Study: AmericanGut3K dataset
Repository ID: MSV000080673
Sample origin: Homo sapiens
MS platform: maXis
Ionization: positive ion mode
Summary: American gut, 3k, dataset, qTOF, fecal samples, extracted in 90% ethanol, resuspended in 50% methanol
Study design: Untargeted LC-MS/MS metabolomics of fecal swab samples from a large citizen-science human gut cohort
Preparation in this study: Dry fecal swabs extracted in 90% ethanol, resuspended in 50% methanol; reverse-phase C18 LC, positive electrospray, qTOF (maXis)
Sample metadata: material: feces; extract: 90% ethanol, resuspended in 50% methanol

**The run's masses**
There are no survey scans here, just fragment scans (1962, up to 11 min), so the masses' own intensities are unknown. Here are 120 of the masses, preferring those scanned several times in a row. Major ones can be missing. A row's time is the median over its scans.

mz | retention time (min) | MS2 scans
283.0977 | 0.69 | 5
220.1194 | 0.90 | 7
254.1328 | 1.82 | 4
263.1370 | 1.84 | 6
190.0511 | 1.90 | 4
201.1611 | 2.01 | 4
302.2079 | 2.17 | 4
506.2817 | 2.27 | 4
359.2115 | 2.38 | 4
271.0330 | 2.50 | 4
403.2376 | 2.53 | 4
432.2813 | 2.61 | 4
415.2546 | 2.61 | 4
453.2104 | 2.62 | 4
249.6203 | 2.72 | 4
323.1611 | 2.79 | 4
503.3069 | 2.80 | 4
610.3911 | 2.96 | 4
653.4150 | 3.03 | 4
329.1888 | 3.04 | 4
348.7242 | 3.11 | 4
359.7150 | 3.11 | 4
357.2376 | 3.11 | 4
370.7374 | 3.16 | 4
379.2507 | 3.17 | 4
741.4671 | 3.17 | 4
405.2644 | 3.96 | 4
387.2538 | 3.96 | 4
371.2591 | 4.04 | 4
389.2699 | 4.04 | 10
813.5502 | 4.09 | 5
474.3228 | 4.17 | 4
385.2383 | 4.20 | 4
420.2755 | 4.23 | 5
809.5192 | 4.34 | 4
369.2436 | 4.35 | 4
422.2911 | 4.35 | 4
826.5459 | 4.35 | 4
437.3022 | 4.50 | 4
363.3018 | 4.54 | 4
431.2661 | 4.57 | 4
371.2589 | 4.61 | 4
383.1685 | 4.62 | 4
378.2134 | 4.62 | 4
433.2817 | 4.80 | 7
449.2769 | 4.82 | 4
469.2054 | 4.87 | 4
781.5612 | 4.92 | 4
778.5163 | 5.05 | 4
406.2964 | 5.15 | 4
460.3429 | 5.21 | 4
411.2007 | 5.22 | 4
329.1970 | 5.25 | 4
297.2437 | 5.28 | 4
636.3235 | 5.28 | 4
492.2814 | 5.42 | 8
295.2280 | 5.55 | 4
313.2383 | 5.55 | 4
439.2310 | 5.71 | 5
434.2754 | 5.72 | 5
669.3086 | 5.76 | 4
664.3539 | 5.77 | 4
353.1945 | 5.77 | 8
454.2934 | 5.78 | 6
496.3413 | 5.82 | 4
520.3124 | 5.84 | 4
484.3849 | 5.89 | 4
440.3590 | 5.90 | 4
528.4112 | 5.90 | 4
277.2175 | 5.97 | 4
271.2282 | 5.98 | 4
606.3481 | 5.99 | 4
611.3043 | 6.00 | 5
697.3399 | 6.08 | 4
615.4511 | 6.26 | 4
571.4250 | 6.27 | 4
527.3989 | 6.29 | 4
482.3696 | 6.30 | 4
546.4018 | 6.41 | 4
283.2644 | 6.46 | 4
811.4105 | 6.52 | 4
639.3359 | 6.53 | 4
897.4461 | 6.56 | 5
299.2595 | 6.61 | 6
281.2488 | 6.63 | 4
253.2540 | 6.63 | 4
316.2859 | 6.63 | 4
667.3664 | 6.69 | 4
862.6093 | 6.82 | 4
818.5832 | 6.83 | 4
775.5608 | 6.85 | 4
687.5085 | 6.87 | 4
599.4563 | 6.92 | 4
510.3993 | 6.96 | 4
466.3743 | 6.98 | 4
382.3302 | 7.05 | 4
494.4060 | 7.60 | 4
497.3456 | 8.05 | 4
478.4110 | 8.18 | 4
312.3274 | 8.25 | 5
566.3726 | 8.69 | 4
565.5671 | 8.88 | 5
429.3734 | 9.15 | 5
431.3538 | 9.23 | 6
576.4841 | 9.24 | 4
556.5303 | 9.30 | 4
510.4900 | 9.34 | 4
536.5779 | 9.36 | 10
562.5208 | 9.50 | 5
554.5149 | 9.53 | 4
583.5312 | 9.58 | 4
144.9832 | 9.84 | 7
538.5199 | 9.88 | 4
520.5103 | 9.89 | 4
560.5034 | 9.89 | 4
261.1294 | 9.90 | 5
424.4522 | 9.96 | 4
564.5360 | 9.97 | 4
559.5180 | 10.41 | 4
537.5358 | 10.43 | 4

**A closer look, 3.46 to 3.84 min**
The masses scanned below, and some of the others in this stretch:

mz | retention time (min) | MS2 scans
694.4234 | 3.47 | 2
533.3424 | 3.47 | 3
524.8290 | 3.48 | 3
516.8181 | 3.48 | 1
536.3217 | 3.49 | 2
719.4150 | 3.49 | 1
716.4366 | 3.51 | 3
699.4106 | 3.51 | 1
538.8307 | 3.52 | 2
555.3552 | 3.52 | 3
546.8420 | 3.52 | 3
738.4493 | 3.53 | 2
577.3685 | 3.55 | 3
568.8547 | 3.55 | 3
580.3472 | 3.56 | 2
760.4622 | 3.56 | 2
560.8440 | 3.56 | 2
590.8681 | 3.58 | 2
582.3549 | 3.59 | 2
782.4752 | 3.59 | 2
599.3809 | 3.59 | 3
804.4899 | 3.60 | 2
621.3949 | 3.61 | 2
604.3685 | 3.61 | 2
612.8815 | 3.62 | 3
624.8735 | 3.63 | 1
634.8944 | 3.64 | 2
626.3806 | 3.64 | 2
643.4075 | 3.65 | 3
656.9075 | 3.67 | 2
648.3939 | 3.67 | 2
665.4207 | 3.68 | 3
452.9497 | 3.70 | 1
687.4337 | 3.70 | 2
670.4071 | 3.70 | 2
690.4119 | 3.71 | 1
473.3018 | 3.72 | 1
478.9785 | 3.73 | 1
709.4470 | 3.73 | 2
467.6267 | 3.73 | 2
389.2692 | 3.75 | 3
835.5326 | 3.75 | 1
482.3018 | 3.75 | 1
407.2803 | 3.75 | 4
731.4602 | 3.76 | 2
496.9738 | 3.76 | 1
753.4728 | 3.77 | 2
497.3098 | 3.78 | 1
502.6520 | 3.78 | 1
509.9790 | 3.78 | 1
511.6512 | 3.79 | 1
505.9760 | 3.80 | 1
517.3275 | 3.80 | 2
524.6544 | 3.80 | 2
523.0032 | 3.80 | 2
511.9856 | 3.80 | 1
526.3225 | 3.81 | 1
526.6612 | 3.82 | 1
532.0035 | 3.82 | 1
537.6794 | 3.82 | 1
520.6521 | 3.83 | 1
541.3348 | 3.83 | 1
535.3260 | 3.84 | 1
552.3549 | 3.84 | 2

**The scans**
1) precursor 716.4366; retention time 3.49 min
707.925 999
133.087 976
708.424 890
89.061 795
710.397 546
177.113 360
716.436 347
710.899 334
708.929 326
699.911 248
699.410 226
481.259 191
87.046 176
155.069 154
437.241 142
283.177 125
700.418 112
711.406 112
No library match. Formula: undetermined. Neutral losses: NH3 to 699.410. Fragments with one fitting formula: 89.061 C4H9O2+, 87.046 C4H7O2+.

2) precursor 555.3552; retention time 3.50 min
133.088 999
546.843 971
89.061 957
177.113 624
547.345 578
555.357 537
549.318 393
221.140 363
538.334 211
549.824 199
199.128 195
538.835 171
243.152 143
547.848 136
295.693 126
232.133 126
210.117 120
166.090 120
Best ion formula, uncertain: C30H51O9+. A better scan would help confirm this. Much of the strong signal is not assigned to this ion.

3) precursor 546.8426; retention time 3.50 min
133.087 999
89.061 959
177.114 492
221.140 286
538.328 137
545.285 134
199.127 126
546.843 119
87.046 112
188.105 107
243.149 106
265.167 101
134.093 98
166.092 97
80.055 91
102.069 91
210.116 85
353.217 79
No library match. Formula: undetermined. Fragments with one fitting formula: 89.061 C4H9O2+, 87.046 C4H7O2+.

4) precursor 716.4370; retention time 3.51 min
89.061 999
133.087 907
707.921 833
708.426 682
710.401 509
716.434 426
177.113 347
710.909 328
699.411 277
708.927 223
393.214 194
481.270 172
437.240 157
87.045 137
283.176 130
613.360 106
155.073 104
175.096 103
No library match. Formula: undetermined. Neutral losses: NH3 to 699.411. Fragments with one fitting formula: 89.061 C4H9O2+, 87.045 C4H7O2+.

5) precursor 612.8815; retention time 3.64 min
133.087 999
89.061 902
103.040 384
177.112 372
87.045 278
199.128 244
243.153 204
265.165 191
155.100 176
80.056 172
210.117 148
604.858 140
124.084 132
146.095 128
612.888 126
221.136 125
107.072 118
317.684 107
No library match. Formula: undetermined. Fragments with one fitting formula: 89.061 C4H9O2+, 87.045 C4H7O2+.

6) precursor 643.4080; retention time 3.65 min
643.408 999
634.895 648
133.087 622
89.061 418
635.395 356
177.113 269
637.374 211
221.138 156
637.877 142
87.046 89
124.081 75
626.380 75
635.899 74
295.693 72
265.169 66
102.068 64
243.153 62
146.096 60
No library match. Formula: undetermined. Fragments with one fitting formula: 89.061 C4H9O2+, 87.046 C4H7O2+.

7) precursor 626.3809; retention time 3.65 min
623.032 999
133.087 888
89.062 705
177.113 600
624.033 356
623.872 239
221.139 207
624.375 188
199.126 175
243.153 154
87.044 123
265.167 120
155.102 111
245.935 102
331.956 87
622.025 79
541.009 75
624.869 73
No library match. Formula: undetermined. Fragments with one fitting formula: 89.062 C4H9O2+, 87.044 C4H7O2+.

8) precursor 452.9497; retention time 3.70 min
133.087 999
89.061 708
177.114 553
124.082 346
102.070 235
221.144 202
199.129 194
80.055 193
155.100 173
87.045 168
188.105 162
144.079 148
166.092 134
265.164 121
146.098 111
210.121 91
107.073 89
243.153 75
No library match. Formula: undetermined. Fragments with one fitting formula: 146.098 C10H12N+, 89.061 C4H9O2+, 87.045 C4H7O2+.

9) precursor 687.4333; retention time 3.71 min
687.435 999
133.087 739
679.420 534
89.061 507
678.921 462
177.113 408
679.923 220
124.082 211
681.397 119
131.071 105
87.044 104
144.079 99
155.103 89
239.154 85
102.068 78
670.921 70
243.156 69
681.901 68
Best ion formula, uncertain: C31H63N2O14+. Another ion of the same compound would help confirm this. (p = 0.64).
Fragment ions: 87.044: C4H7O2+; 89.061: C4H9O2+; 131.071: C6H11O3+; 177.113: C8H17O4+; 239.154: C16H19N2+; 687.435: precursor

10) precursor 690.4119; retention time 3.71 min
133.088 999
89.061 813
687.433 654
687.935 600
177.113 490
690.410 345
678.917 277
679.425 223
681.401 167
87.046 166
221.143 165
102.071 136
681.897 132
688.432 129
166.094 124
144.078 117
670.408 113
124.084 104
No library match. Formula: undetermined. Neutral losses: HF to 670.408. Fragments with one fitting formula: 89.061 C4H9O2+, 87.046 C4H7O2+.

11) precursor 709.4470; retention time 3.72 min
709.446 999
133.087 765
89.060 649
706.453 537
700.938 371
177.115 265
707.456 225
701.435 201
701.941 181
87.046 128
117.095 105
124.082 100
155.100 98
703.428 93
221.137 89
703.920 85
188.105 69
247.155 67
Best ion formula, uncertain: C34H65N2O13+. Another ion of the same compound would help confirm this.

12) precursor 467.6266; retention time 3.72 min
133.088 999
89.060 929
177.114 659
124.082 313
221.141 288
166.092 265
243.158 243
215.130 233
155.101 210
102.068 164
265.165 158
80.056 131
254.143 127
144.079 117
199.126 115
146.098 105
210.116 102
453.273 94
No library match. Formula: undetermined. Fragments with one fitting formula: 146.098 C10H12N+, 89.060 C4H9O2+.

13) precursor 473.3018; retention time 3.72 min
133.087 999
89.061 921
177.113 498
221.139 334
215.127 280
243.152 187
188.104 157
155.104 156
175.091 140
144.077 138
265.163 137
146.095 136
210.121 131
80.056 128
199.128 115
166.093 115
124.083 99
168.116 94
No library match. Formula: undetermined. Fragments with one fitting formula: 89.061 C4H9O2+.

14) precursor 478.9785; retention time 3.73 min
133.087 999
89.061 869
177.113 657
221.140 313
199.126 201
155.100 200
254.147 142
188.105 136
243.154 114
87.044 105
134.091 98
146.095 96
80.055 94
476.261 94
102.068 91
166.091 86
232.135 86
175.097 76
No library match. Formula: undetermined. Fragments with one fitting formula: 89.061 C4H9O2+, 87.044 C4H7O2+.

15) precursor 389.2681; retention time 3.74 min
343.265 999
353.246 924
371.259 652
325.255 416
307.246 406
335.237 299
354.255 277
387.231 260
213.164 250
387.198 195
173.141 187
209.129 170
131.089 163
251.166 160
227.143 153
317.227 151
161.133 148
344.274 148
Composition C24H37O4+; not identified further. (p = 0.99). Likely class: Steroids and steroid derivatives.
Fragment ions: 161.133: C12H17+; 213.164: C16H21+; 227.143: C16H19O+; 251.166: C15H23O3+; 307.246: C23H31+; 317.227: C24H29+; 325.255: C23H33O+ loss of CH2O2 + H2O; 335.237: C24H31O+ loss of 3 H2O; 343.265: C23H35O2+ loss of CH2O2; 371.259: C24H35O3+ loss of H2O
Structure candidates for C24H36O4 [M+H]+, most likely first: 10% 3,12-Diketocholanic acid, CC(CCC(=O)O)C1CCC2C3CCC4CC(=O)CCC4(C)C3CC(=O)C12C; 5% 9(11),(5beta)-Cholenic acid-3alpha-ol-12-one, CC(CCC(=O)O)C1CCC2C3CCC4CC(O)CCC4(C)C3=CC(=O)C12C; 85% none of these

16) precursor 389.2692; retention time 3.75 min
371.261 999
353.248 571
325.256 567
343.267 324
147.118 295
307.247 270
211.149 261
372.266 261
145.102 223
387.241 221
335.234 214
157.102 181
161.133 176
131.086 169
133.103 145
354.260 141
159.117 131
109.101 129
Composition C24H37O4+; not identified further. (p = 1.00). Likely class: Steroids and steroid derivatives.
Fragment ions: 109.101: C8H13+; 131.086: C10H11+; 145.102: C11H13+; 147.118: C11H15+; 157.102: C12H13+; 159.117: C12H15+; 161.133: C12H17+; 211.149: C16H19+; 307.247: C23H31+; 325.256: C23H33O+ loss of CH2O2 + H2O; 343.267: C23H35O2+ loss of CH2O2; 353.248: C24H33O2+ loss of 2 H2O; 371.261: C24H35O3+ loss of H2O

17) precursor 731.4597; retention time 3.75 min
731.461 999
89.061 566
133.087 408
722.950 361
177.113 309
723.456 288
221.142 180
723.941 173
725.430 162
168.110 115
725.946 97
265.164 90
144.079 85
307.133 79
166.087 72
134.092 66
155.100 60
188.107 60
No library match. Formula: undetermined. Fragments with one fitting formula: 89.061 C4H9O2+.

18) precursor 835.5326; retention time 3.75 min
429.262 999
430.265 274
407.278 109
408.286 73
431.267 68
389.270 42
Composition C48H76NaO10+; not identified further. (p = 0.98) Likely class: Steroids and steroid derivatives.

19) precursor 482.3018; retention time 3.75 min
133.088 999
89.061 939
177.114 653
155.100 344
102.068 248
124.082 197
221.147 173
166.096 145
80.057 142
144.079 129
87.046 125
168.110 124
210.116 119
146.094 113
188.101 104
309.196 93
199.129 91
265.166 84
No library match. Formula: undetermined. Fragments with one fitting formula: 89.061 C4H9O2+, 87.046 C4H7O2+.

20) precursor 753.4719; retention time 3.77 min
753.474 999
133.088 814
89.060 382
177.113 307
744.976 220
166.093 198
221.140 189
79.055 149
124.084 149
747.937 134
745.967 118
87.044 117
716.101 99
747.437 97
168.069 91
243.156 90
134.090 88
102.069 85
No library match. Formula: undetermined. Fragments with one fitting formula: 89.060 C4H9O2+, 87.044 C4H7O2+, 79.055 C6H7+.

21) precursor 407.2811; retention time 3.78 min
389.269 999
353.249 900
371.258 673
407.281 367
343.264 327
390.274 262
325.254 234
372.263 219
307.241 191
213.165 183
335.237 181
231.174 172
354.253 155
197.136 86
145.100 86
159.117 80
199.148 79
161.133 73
[M+H]+ of C24H38O5. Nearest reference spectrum 3-alpha-7-beta-12-keto, C12(C)CCC(O)CC1CC(O)C1C2CC(=O)C2(C)C(C(C)CCC(=O)O)CCC12; the fit is partial, so an isomer is as likely.
Fragment ions: 159.117: C12H15+; 161.133: C12H17+; 199.148: C15H19+; 213.165: C16H21+; 231.174: C16H23O+; 325.254: C23H33O+; 335.237: C24H31O+; 343.264: C23H35O2+ loss of CH2O2 + H2O; 353.249: C24H33O2+ loss of 3 H2O; 371.258: C24H35O3+ loss of 2 H2O; 389.269: C24H37O4+ loss of H2O; 407.281: precursor

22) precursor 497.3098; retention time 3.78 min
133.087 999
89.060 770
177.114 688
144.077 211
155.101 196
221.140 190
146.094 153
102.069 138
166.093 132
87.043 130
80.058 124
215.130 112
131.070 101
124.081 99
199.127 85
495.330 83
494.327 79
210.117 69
Best ion formula, uncertain: C27H45O8+. A better scan would help confirm this. (p = 0.71).
Fragment ions: 87.043: C4H7O2+; 131.070: C6H11O3+; 215.130: C11H19O4+

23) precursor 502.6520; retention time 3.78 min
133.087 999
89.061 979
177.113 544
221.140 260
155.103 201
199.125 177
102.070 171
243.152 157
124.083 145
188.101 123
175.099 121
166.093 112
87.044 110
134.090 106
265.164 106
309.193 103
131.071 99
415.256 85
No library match. Formula: undetermined. Fragments with one fitting formula: 89.061 C4H9O2+, 87.044 C4H7O2+.

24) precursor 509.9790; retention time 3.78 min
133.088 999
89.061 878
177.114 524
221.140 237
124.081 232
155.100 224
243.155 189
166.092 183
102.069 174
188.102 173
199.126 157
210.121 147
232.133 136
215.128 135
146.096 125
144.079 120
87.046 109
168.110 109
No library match. Formula: undetermined. Fragments with one fitting formula: 89.061 C4H9O2+, 87.046 C4H7O2+.

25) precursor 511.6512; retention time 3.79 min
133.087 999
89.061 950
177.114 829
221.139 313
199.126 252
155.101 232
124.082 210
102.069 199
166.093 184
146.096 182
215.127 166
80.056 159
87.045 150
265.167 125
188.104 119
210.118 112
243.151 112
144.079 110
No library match. Formula: undetermined. Fragments with one fitting formula: 89.061 C4H9O2+, 87.045 C4H7O2+.

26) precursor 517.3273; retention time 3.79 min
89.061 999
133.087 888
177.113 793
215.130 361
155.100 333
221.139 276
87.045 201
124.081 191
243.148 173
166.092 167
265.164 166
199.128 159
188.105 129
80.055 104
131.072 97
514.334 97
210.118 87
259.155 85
Best ion formula, uncertain: C27H50O7P+. A better scan would help confirm this. (p = 0.76).
Fragment ions: 87.045: C4H7O2+; 131.072: C6H11O3+; 215.130: C11H19O4+

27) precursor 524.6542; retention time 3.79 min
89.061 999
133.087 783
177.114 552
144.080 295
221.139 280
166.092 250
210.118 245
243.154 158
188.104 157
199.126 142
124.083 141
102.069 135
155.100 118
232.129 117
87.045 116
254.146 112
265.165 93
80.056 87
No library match. Formula: undetermined. Fragments with one fitting formula: 89.061 C4H9O2+, 87.045 C4H7O2+.

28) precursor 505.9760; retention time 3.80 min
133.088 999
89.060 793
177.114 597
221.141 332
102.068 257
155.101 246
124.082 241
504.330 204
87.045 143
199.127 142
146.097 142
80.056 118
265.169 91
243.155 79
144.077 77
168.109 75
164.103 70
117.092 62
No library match. Formula: undetermined. Fragments with one fitting formula: 89.060 C4H9O2+, 87.045 C4H7O2+.

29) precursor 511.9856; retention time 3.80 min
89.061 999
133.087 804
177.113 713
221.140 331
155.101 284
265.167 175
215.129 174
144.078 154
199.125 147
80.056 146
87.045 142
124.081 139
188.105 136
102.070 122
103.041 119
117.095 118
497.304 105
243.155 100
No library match. Formula: undetermined. Fragments with one fitting formula: 89.061 C4H9O2+, 87.045 C4H7O2+.

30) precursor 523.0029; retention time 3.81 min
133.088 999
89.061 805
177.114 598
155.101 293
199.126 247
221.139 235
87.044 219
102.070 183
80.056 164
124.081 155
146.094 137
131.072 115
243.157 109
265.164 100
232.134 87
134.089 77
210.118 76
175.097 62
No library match. Formula: undetermined. Fragments with one fitting formula: 89.061 C4H9O2+, 87.044 C4H7O2+.

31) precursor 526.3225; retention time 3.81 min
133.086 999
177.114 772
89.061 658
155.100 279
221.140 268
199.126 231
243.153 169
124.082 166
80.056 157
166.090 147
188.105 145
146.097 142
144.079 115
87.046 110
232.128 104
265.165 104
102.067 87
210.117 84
Best ion formula, uncertain: C24H48NO11+. A better scan would help confirm this. (p = 0.75).
Fragment ions: 87.046: C4H7O2+; 89.061: C4H9O2+; 146.097: C10H12N+; 177.114: C8H17O4+; 221.140: C10H21O5+; 265.165: C12H25O6+

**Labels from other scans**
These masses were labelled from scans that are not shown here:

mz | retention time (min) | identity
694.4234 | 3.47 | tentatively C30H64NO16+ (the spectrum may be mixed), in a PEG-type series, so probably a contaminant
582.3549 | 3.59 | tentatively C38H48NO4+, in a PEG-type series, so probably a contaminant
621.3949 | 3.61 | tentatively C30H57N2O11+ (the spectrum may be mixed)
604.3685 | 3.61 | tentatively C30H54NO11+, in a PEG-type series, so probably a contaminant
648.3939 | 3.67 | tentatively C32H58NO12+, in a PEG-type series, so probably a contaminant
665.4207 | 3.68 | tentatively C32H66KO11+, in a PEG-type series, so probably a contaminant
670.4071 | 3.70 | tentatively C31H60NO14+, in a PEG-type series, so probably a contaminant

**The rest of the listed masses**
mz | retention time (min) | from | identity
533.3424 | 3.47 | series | probably an ethoxylated polymer, one of a series 44.026 Da apart in neutral mass
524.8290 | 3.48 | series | probably an ethoxylated polymer, one of a series 44.026 Da apart in neutral mass
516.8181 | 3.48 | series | probably an ethoxylated polymer, one of a series 44.026 Da apart in neutral mass
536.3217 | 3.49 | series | probably an ethoxylated polymer, one of a series 44.026 Da apart in neutral mass
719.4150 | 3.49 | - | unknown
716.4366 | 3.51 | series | probably an ethoxylated polymer, one of a series 44.026 Da apart in neutral mass
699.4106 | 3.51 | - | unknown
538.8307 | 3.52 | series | probably an ethoxylated polymer, one of a series 44.026 Da apart in neutral mass
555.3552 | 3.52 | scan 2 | tentatively C30H51O9+ (the spectrum may be mixed), in a PEG-type series, so probably a contaminant
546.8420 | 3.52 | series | probably an ethoxylated polymer, one of a series 44.026 Da apart in neutral mass
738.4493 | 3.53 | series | probably an ethoxylated polymer, one of a series 44.026 Da apart in neutral mass
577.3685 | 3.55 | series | probably an ethoxylated polymer, one of a series 44.026 Da apart in neutral mass
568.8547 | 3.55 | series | probably an ethoxylated polymer, one of a series 44.026 Da apart in neutral mass
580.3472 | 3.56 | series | probably an ethoxylated polymer, one of a series 44.026 Da apart in neutral mass
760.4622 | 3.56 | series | probably an ethoxylated polymer, one of a series 44.026 Da apart in neutral mass
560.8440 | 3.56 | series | probably an ethoxylated polymer, one of a series 44.026 Da apart in neutral mass
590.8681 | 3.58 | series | probably an ethoxylated polymer, one of a series 44.026 Da apart in neutral mass
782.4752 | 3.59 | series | probably an ethoxylated polymer, one of a series 44.026 Da apart in neutral mass
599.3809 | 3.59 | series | probably an ethoxylated polymer, one of a series 44.026 Da apart in neutral mass
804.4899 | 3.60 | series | probably an ethoxylated polymer, one of a series 44.026 Da apart in neutral mass
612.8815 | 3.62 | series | probably an ethoxylated polymer, one of a series 44.026 Da apart in neutral mass
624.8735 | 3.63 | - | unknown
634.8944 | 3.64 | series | probably an ethoxylated polymer, one of a series 44.026 Da apart in neutral mass
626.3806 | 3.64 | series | probably an ethoxylated polymer, one of a series 44.026 Da apart in neutral mass
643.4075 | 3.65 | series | probably an ethoxylated polymer, one of a series 44.026 Da apart in neutral mass
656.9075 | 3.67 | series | probably an ethoxylated polymer, one of a series 44.026 Da apart in neutral mass
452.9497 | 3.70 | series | probably an ethoxylated polymer, one of a series 44.026 Da apart in neutral mass
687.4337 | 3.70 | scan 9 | tentatively C31H63N2O14+
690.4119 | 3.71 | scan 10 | unknown
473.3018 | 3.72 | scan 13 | unknown
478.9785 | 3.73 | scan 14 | unknown
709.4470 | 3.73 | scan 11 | tentatively C34H65N2O13+
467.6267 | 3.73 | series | probably an ethoxylated polymer, one of a series 44.026 Da apart in neutral mass
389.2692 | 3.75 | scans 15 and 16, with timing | probably [M+H-H2O]+ of the molecule that gives 407.2803 (tentatively 3-alpha-7-beta-12-keto or an isomer)
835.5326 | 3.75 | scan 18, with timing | probably [2M+Na]+ of the molecule that gives 407.2803 (tentatively 3-alpha-7-beta-12-keto or an isomer)
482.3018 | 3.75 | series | probably an ethoxylated polymer, one of a series 44.026 Da apart in neutral mass
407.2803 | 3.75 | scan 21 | tentatively 3-alpha-7-beta-12-keto or an isomer, C24H38O5 [M+H]+
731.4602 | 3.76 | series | probably an ethoxylated polymer, one of a series 44.026 Da apart in neutral mass
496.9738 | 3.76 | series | probably an ethoxylated polymer, one of a series 44.026 Da apart in neutral mass
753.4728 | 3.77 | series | probably an ethoxylated polymer, one of a series 44.026 Da apart in neutral mass
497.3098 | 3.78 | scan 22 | tentatively C27H45O8+
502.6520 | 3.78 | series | probably an ethoxylated polymer, one of a series 44.026 Da apart in neutral mass
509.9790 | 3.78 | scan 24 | unknown
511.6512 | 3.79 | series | probably an ethoxylated polymer, one of a series 44.026 Da apart in neutral mass
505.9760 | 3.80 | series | probably an ethoxylated polymer, one of a series 44.026 Da apart in neutral mass
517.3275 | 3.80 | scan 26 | tentatively C27H50O7P+, in a PEG-type series, so probably a contaminant
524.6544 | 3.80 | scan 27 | unknown
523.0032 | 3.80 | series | probably an ethoxylated polymer, one of a series 44.026 Da apart in neutral mass
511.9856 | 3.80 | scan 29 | unknown
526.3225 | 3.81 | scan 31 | tentatively C24H48NO11+, in a PEG-type series, so probably a contaminant
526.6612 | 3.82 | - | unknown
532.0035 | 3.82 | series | probably an ethoxylated polymer, one of a series 44.026 Da apart in neutral mass
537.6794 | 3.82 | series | probably an ethoxylated polymer, one of a series 44.026 Da apart in neutral mass
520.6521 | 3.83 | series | probably an ethoxylated polymer, one of a series 44.026 Da apart in neutral mass
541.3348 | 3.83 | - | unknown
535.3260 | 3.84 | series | probably an ethoxylated polymer, one of a series 44.026 Da apart in neutral mass
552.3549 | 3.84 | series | probably an ethoxylated polymer, one of a series 44.026 Da apart in neutral mass

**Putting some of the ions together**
- At 3.75 min, 3 masses probably come from one molecule, tentatively 3-alpha-7-beta-12-keto or an isomer (C24H38O5): 407.2803 [M+H]+, 389.2692 [M+H-H2O]+ and 835.5326 [2M+Na]+.